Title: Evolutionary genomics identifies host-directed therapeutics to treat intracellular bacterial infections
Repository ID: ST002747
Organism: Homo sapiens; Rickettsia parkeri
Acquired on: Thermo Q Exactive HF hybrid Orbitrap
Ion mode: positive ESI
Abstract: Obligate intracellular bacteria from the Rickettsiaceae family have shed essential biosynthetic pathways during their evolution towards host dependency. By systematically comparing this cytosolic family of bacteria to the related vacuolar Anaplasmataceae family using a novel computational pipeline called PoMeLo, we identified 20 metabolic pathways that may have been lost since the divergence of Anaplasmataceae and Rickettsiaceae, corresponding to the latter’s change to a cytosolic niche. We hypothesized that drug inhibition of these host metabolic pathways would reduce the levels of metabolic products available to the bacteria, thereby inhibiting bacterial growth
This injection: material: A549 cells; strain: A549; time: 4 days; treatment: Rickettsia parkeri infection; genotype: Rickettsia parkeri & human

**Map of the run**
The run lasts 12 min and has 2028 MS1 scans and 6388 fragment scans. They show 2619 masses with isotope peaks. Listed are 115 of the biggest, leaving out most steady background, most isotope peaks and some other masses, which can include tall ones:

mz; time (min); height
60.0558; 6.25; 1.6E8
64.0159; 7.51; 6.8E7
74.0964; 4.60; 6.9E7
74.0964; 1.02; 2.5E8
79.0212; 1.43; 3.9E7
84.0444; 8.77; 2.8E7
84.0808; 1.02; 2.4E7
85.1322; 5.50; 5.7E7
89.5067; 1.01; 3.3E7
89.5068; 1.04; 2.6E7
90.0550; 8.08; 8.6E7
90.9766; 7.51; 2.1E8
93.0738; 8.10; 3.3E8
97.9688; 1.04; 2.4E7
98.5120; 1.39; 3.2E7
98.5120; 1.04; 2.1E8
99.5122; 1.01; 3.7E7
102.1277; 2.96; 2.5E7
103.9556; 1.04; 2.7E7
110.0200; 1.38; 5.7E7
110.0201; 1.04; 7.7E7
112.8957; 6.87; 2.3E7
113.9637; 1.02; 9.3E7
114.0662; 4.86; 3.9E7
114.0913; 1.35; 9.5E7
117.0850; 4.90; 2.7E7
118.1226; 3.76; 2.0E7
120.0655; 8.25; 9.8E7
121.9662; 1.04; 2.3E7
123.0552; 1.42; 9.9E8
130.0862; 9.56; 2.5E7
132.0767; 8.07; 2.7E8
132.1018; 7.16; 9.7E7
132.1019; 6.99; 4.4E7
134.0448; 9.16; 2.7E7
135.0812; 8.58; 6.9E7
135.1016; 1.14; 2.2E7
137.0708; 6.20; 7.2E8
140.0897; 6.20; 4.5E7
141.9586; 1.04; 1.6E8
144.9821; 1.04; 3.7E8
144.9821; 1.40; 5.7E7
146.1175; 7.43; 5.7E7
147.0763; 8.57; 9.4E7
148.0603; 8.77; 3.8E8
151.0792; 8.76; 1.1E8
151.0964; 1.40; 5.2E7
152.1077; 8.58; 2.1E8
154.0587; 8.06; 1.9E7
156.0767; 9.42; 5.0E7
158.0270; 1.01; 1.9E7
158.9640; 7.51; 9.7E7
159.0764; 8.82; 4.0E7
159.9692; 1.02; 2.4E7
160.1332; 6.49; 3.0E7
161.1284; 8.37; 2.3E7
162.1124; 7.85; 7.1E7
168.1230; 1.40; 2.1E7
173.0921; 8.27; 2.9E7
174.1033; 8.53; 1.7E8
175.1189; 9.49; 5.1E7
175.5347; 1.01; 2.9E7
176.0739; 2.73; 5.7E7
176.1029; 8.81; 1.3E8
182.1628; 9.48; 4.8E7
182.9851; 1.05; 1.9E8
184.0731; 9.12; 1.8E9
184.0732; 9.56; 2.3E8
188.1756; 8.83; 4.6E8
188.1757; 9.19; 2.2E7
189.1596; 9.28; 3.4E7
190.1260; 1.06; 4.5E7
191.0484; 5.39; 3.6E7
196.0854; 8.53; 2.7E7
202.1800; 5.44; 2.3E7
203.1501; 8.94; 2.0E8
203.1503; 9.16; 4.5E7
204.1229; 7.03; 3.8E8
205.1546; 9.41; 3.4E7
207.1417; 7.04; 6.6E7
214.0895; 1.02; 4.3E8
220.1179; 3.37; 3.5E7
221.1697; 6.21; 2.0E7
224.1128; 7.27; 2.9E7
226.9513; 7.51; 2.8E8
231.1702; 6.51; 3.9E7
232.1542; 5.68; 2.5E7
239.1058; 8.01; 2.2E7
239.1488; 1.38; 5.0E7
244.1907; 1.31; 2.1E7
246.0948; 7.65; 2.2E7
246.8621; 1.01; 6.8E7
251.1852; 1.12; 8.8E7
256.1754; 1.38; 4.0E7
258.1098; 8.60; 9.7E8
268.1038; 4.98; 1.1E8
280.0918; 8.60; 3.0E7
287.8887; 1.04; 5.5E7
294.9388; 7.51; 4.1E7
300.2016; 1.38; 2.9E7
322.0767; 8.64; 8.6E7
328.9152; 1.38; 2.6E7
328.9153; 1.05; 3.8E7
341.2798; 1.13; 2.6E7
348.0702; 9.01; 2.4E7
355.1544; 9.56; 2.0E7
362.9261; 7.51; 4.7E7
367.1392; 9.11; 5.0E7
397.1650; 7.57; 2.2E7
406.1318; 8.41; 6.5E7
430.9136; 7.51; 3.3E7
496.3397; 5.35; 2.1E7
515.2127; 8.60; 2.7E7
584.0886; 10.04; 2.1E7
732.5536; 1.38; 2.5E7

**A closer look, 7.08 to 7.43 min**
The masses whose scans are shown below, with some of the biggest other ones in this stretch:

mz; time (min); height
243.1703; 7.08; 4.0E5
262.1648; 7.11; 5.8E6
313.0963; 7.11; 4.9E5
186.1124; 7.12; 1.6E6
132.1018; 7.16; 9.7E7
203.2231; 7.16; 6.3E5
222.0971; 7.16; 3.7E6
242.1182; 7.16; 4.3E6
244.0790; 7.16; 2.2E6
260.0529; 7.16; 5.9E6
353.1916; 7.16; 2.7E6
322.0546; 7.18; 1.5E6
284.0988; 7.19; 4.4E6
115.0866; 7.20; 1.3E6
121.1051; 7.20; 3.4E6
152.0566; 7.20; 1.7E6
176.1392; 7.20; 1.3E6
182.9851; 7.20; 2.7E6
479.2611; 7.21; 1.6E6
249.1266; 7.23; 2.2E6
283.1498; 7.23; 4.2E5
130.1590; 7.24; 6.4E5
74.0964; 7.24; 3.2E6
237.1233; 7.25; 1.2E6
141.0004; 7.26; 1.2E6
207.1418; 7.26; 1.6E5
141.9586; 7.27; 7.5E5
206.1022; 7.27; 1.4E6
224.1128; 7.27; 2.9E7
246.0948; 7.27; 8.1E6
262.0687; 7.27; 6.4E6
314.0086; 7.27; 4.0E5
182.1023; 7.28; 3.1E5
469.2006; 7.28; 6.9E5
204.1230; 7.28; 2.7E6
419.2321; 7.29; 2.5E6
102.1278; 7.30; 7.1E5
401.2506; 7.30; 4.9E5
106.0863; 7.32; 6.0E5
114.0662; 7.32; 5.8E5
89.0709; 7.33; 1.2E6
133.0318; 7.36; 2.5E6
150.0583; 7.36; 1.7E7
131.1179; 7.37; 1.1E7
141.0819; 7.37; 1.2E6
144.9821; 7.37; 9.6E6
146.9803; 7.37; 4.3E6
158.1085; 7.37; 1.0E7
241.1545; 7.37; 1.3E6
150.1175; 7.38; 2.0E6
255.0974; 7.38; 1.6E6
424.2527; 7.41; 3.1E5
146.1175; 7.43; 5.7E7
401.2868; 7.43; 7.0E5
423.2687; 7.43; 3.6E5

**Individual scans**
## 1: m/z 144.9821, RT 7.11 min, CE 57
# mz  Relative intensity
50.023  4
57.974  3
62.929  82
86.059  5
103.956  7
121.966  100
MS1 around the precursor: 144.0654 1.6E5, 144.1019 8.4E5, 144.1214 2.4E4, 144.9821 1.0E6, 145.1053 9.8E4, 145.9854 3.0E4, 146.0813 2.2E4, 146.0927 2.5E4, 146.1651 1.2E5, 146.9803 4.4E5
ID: Reads as inorganic or metal-containing ion. (p = 0.80)

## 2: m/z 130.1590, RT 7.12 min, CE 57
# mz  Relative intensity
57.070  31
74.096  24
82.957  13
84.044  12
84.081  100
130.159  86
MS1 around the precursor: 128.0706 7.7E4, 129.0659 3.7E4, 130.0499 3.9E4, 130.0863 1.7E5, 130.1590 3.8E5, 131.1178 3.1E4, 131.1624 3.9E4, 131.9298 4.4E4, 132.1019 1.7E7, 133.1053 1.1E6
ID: Ion formula C8H20N+; adduct and structure open.

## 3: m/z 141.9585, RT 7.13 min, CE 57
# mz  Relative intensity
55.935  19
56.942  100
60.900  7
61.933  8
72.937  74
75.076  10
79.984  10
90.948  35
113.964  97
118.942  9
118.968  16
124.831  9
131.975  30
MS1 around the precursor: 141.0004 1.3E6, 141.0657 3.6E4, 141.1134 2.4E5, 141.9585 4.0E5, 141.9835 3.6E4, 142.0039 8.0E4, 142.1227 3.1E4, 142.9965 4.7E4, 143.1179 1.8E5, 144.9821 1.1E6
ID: Reads as inorganic or metal-containing ion. (p = 0.80)

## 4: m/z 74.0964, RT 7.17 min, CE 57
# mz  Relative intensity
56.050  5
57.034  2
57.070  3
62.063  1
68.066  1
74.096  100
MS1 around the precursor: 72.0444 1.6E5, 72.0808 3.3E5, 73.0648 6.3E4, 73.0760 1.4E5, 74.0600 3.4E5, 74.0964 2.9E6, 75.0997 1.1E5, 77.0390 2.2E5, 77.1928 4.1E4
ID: Ion formula C4H12N+; adduct and structure open.

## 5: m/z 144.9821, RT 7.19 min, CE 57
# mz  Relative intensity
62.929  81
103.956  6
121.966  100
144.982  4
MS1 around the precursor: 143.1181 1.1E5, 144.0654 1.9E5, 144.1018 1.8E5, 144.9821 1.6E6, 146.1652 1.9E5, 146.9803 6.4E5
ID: Reads as inorganic or metal-containing ion. (p = 0.80)

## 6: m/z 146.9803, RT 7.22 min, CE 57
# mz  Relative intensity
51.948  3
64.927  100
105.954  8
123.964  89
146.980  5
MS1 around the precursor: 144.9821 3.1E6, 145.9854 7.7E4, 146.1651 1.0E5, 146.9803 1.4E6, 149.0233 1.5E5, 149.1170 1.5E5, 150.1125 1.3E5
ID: Reads as inorganic or metal-containing ion. (p = 0.80)

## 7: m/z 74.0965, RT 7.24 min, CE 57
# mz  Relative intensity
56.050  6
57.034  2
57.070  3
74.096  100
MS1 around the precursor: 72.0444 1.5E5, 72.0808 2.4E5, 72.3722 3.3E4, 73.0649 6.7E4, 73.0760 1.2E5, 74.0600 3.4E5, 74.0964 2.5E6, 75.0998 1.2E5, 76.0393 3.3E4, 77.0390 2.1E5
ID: Best ion formula, uncertain: C4H12N+.

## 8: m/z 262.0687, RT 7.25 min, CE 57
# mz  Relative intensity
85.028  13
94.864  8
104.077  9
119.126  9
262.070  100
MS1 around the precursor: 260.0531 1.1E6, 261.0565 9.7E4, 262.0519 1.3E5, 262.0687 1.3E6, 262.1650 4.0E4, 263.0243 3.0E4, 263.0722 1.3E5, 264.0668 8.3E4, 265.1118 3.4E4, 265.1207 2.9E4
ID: Ion formula C8H17KNO6+; adduct and structure open. Another ion of the same compound would help confirm this.

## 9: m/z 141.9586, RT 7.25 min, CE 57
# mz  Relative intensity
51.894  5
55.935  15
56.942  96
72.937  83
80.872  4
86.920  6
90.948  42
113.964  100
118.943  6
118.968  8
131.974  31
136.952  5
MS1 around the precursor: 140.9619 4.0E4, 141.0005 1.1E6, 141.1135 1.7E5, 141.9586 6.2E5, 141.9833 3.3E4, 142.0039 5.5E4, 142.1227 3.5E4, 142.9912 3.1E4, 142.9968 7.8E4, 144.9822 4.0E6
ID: Reads as inorganic or metal-containing ion. (p = 0.80)

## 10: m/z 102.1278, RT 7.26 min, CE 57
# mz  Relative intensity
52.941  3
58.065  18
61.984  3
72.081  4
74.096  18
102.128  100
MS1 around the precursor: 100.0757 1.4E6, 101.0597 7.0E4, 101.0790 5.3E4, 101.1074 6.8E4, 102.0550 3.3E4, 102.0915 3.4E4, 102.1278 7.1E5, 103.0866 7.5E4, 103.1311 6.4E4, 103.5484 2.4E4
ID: [M+H]+ of C6H15N, probably Triethylamine, CCN(CC)CC. (p = 0.76). Likely class: Organonitrogen compounds.
Peak assignments: 102.128 = C6H16N+ (precursor); 74.096 = C4H12N+ (loss of C2H4); 72.081 = C4H10N+ (loss of C2H6); 58.065 = C3H8N+ (loss of C3H8)
Possible structures for C6H15N [M+H]+ (probability): Triethylamine, CCN(CC)CC, p=0.76; none of these, p=0.24

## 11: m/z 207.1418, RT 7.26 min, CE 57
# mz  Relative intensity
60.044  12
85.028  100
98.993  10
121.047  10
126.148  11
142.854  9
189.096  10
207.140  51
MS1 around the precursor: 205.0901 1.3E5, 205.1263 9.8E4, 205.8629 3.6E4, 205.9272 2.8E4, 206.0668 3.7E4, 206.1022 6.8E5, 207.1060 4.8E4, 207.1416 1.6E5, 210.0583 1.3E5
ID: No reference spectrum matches. No formula scored well.

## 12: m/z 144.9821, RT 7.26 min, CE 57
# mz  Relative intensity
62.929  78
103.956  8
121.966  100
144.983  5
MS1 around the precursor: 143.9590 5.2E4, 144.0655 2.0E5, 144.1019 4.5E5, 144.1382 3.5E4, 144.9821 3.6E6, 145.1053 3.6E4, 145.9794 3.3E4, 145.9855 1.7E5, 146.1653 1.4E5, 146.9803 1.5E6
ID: Reads as inorganic or metal-containing ion. (p = 0.80)

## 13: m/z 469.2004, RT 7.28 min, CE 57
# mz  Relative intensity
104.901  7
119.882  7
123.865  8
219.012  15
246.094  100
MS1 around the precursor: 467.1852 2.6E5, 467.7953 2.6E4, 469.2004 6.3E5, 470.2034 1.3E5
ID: Elutes with scan 8, and together they fit one molecule, C8H17NO6, as [M+K]+ there and [2M+Na]+ here. So this ion is probably C16H34N2NaO12+.
Peak assignments: 246.094 = C8H17NNaO6+; 219.012 = C5H8NaO8+

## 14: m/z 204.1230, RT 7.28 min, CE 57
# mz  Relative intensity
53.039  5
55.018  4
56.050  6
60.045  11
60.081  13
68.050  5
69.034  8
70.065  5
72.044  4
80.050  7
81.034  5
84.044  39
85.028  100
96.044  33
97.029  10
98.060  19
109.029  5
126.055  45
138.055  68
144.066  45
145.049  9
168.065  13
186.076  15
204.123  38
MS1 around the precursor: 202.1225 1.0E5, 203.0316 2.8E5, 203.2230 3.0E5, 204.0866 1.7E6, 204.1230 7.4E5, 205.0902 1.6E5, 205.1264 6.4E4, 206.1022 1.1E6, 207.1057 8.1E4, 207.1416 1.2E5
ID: Tentatively Acetylcarnitine, CC(=O)OC(CC(=O)O)C[N+](C)(C)C or a related isomer (C9H18NO4, [M]+). (p = 0.56) The spectrum may be mixed.
Peak assignments: 204.123 = C9H18NO4+ (precursor); 145.049 = C6H9O4+ (loss of C3H9N); 144.066 = C6H10NO3+ (loss of C3H8O); 138.055 = C7H8NO2+; 126.055 = C6H8NO2+; 109.029 = C6H5O2+; 98.060 = C5H8NO+; 97.029 = C5H5O2+; 96.044 = C5H6NO+; 85.028 = C4H5O2+; 84.044 = C4H6NO+; 81.034 = C5H5O+; 80.050 = C5H6N+; 72.044 = C3H6NO+; 70.065 = C4H8N+; 69.034 = C4H5O+; 68.050 = C4H6N+; 60.081 = C3H10N+; 60.045 = C2H6NO+; 56.050 = C3H6N+; 55.018 = C3H3O+; 53.039 = C4H5+

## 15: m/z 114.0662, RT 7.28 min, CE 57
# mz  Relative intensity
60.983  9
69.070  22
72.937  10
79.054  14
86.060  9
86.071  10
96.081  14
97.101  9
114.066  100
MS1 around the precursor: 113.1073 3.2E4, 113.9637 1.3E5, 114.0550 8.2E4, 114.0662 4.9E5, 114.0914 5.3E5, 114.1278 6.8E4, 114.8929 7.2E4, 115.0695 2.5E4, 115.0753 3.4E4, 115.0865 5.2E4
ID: Ion formula C4H8N3O+; adduct and structure open. This scan alone may not settle the call. The spectrum may be mixed.

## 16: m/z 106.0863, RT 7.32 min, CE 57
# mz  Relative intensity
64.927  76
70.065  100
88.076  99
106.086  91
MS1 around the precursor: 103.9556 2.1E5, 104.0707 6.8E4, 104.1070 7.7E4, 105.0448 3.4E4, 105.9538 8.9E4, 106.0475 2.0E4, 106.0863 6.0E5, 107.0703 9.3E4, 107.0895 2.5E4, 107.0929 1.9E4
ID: [M+H]+ of C4H11NO2, probably Diethanolamine, OCCNCCO. (p = 0.87). Likely class: Organonitrogen compounds.
Peak assignments: 106.086 = C4H12NO2+ (precursor); 88.076 = C4H10NO+ (loss of H2O); 70.065 = C4H8N+ (loss of 2 H2O)
Possible structures for C4H11NO2 [M+H]+ (probability): Diethanolamine, OCCNCCO, p=0.87; none of these, p=0.13

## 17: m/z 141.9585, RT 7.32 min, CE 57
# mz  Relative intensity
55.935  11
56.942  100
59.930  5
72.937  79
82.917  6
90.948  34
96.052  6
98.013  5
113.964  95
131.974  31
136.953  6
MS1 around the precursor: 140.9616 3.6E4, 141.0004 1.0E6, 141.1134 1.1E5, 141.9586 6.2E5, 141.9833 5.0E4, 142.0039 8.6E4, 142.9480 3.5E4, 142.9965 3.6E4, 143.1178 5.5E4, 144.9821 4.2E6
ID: Reads as inorganic or metal-containing ion. (p = 0.80)

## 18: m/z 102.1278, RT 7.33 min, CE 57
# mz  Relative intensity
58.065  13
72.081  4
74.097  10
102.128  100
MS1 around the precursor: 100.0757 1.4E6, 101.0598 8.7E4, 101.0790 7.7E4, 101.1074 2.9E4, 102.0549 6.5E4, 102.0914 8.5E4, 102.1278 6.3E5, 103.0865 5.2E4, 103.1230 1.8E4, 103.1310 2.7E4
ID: [M+H]+ of C6H15N, probably Triethylamine, CCN(CC)CC. (p = 0.77). Likely class: Organonitrogen compounds.
Peak assignments: 102.128 = C6H16N+ (precursor); 74.097 = C4H12N+ (loss of C2H4); 72.081 = C4H10N+ (loss of C2H6); 58.065 = C3H8N+ (loss of C3H8)
Possible structures for C6H15N [M+H]+ (probability): Triethylamine, CCN(CC)CC, p=0.77; none of these, p=0.23

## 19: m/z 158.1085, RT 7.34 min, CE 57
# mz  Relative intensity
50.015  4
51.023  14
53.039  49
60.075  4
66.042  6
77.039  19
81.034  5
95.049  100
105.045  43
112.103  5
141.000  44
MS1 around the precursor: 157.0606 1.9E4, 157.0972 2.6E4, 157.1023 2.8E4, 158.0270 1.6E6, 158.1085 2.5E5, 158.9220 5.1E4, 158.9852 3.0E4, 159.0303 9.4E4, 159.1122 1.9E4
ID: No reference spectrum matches. No formula scored well. The spectrum may be mixed.

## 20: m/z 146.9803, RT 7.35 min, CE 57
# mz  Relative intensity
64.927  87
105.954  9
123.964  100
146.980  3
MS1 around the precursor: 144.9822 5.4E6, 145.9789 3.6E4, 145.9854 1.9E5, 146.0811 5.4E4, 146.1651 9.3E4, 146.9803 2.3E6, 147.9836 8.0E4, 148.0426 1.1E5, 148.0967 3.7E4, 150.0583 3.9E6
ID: Reads as inorganic or metal-containing ion. (p = 0.80)

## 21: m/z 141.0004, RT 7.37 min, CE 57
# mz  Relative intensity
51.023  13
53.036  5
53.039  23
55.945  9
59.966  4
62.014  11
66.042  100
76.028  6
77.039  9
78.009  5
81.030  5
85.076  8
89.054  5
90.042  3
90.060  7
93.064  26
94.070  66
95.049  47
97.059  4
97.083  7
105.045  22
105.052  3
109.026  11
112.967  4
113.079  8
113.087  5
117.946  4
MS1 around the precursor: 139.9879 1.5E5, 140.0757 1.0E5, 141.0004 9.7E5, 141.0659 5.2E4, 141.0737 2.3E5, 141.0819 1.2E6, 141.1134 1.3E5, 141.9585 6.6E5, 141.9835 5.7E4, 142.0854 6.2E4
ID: Ion formula C6H5O2S+; adduct and structure open. This scan alone may not settle the call. Some main peaks are unassigned, so the spectrum may be mixed. The spectrum may be mixed.

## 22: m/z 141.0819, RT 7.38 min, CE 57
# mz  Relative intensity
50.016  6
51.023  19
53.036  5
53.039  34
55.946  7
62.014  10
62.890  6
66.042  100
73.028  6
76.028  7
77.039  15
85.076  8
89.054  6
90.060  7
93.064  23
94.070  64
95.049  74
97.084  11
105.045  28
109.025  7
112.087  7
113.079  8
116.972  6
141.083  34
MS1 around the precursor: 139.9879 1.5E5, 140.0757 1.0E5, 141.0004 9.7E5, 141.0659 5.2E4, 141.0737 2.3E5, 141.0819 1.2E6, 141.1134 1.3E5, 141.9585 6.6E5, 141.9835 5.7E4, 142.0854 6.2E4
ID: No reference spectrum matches. No formula scored well. The spectrum may be mixed.

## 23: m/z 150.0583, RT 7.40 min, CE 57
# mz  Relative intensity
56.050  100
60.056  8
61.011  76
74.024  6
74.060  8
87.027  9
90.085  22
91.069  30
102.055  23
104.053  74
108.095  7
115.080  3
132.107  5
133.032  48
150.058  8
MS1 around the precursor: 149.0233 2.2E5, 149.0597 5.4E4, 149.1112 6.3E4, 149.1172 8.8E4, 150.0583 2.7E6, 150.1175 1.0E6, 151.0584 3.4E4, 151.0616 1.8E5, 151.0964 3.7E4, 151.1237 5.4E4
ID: Methionine, C5H11NO2S, [M+H]+, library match (level 2). SMILES CSCCC(N)C(=O)O. Belongs to Organic acids and derivatives > Carboxylic acids and derivatives.
Peak assignments: 150.058 = C5H12NO2S+ (precursor); 133.032 = C5H9O2S+ (loss of NH3); 104.053 = C4H10NS+ (loss of CH2O2); 102.055 = C4H8NO2+ (loss of CH4S); 87.027 = C4H7S+ (loss of CH5NO2); 74.060 = C3H8NO+ (loss of C2H4OS); 74.024 = C2H4NO2+ (loss of C3H8S); 61.011 = C2H5S+ (loss of C3H7NO2); 56.050 = C3H6N+ (loss of C2H6O2S)

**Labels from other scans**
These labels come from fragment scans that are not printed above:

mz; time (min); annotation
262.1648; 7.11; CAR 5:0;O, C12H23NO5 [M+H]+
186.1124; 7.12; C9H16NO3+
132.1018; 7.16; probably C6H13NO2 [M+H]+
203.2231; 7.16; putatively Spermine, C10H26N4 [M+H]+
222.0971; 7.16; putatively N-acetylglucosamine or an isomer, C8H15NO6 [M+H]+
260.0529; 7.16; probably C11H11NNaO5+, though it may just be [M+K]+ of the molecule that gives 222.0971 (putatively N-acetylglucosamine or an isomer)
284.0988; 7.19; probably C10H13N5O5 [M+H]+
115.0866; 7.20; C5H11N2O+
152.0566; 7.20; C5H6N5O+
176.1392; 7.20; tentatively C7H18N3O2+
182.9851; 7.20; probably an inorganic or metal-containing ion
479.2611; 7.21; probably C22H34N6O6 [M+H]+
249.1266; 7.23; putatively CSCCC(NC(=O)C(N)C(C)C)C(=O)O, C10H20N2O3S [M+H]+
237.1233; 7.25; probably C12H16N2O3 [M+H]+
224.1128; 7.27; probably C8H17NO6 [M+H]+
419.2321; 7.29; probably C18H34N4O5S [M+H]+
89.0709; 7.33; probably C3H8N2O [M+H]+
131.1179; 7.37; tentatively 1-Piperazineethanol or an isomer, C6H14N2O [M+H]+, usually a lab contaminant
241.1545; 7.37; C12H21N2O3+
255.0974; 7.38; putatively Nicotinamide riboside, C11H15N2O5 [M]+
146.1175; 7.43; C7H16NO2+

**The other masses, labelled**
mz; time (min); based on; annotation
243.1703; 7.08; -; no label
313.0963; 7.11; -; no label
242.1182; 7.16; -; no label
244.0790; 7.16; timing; probably [M+Na]+ of the molecule that gives 222.0971 (putatively N-acetylglucosamine or an isomer)
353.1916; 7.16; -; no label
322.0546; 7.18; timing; probably [M+K]+ of the molecule that gives 284.0988 (C10H13N5O5)
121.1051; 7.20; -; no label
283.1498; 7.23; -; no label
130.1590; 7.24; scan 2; probably C8H20N+
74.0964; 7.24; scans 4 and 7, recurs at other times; probably C4H12N+ (perhaps background, or a peak's tail)
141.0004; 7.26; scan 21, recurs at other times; probably C6H5O2S+ (the spectrum may be mixed) (perhaps background, or a peak's tail)
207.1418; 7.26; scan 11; no label
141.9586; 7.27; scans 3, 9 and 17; probably an inorganic or metal-containing ion
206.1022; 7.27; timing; probably [M+H-H2O]+ of the molecule that gives 224.1128 (C8H17NO6)
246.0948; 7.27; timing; probably [M+Na]+ of the molecule that gives 224.1128 (C8H17NO6)
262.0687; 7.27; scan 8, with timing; probably [M+K]+ of the molecule that gives 224.1128 (C8H17NO6)
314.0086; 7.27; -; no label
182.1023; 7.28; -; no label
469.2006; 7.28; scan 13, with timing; probably [2M+Na]+ of the molecule that gives 224.1128 (C8H17NO6)
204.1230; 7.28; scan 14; tentatively Acetylcarnitine or an isomer, C9H18NO4 [M]+ (the spectrum may be mixed)
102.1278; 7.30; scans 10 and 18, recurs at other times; likely Triethylamine, C6H15N [M+H]+, usually a lab contaminant (perhaps background, or a peak's tail)
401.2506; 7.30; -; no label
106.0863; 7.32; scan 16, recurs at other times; likely Diethanolamine, C4H11NO2 [M+H]+, usually a lab contaminant (perhaps background, or a peak's tail)
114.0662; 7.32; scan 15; probably C4H8N3O+ (the spectrum may be mixed)
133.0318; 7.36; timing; probably [M+H-NH3]+ of the molecule that gives 150.0583 (putatively Methionine)
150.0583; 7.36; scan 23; putatively Methionine, C5H11NO2S [M+H]+
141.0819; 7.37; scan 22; no label
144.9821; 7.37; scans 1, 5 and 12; probably an inorganic or metal-containing ion
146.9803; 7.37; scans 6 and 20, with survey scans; probably an isotope peak of 144.9821
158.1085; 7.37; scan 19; no label
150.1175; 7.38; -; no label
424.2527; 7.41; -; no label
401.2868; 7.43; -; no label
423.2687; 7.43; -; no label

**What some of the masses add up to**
- At 7.16 min, 2 masses probably come from one molecule, putatively N-acetylglucosamine or an isomer (C8H15NO6): 222.0971 [M+H]+ and 244.0790 [M+Na]+.
- At 7.19 min, 2 masses probably come from one molecule, C10H13N5O5: 284.0988 [M+H]+ and 322.0546 [M+K]+.
- At 7.27 min, 5 masses probably come from one molecule, C8H17NO6: 224.1128 [M+H]+, 246.0948 [M+Na]+, 262.0687 [M+K]+, 206.1022 [M+H-H2O]+ and 469.2006 [2M+Na]+.
- At 7.36 min, 2 masses probably come from one molecule, putatively Methionine (C5H11NO2S): 150.0583 [M+H]+ and 133.0318 [M+H-NH3]+.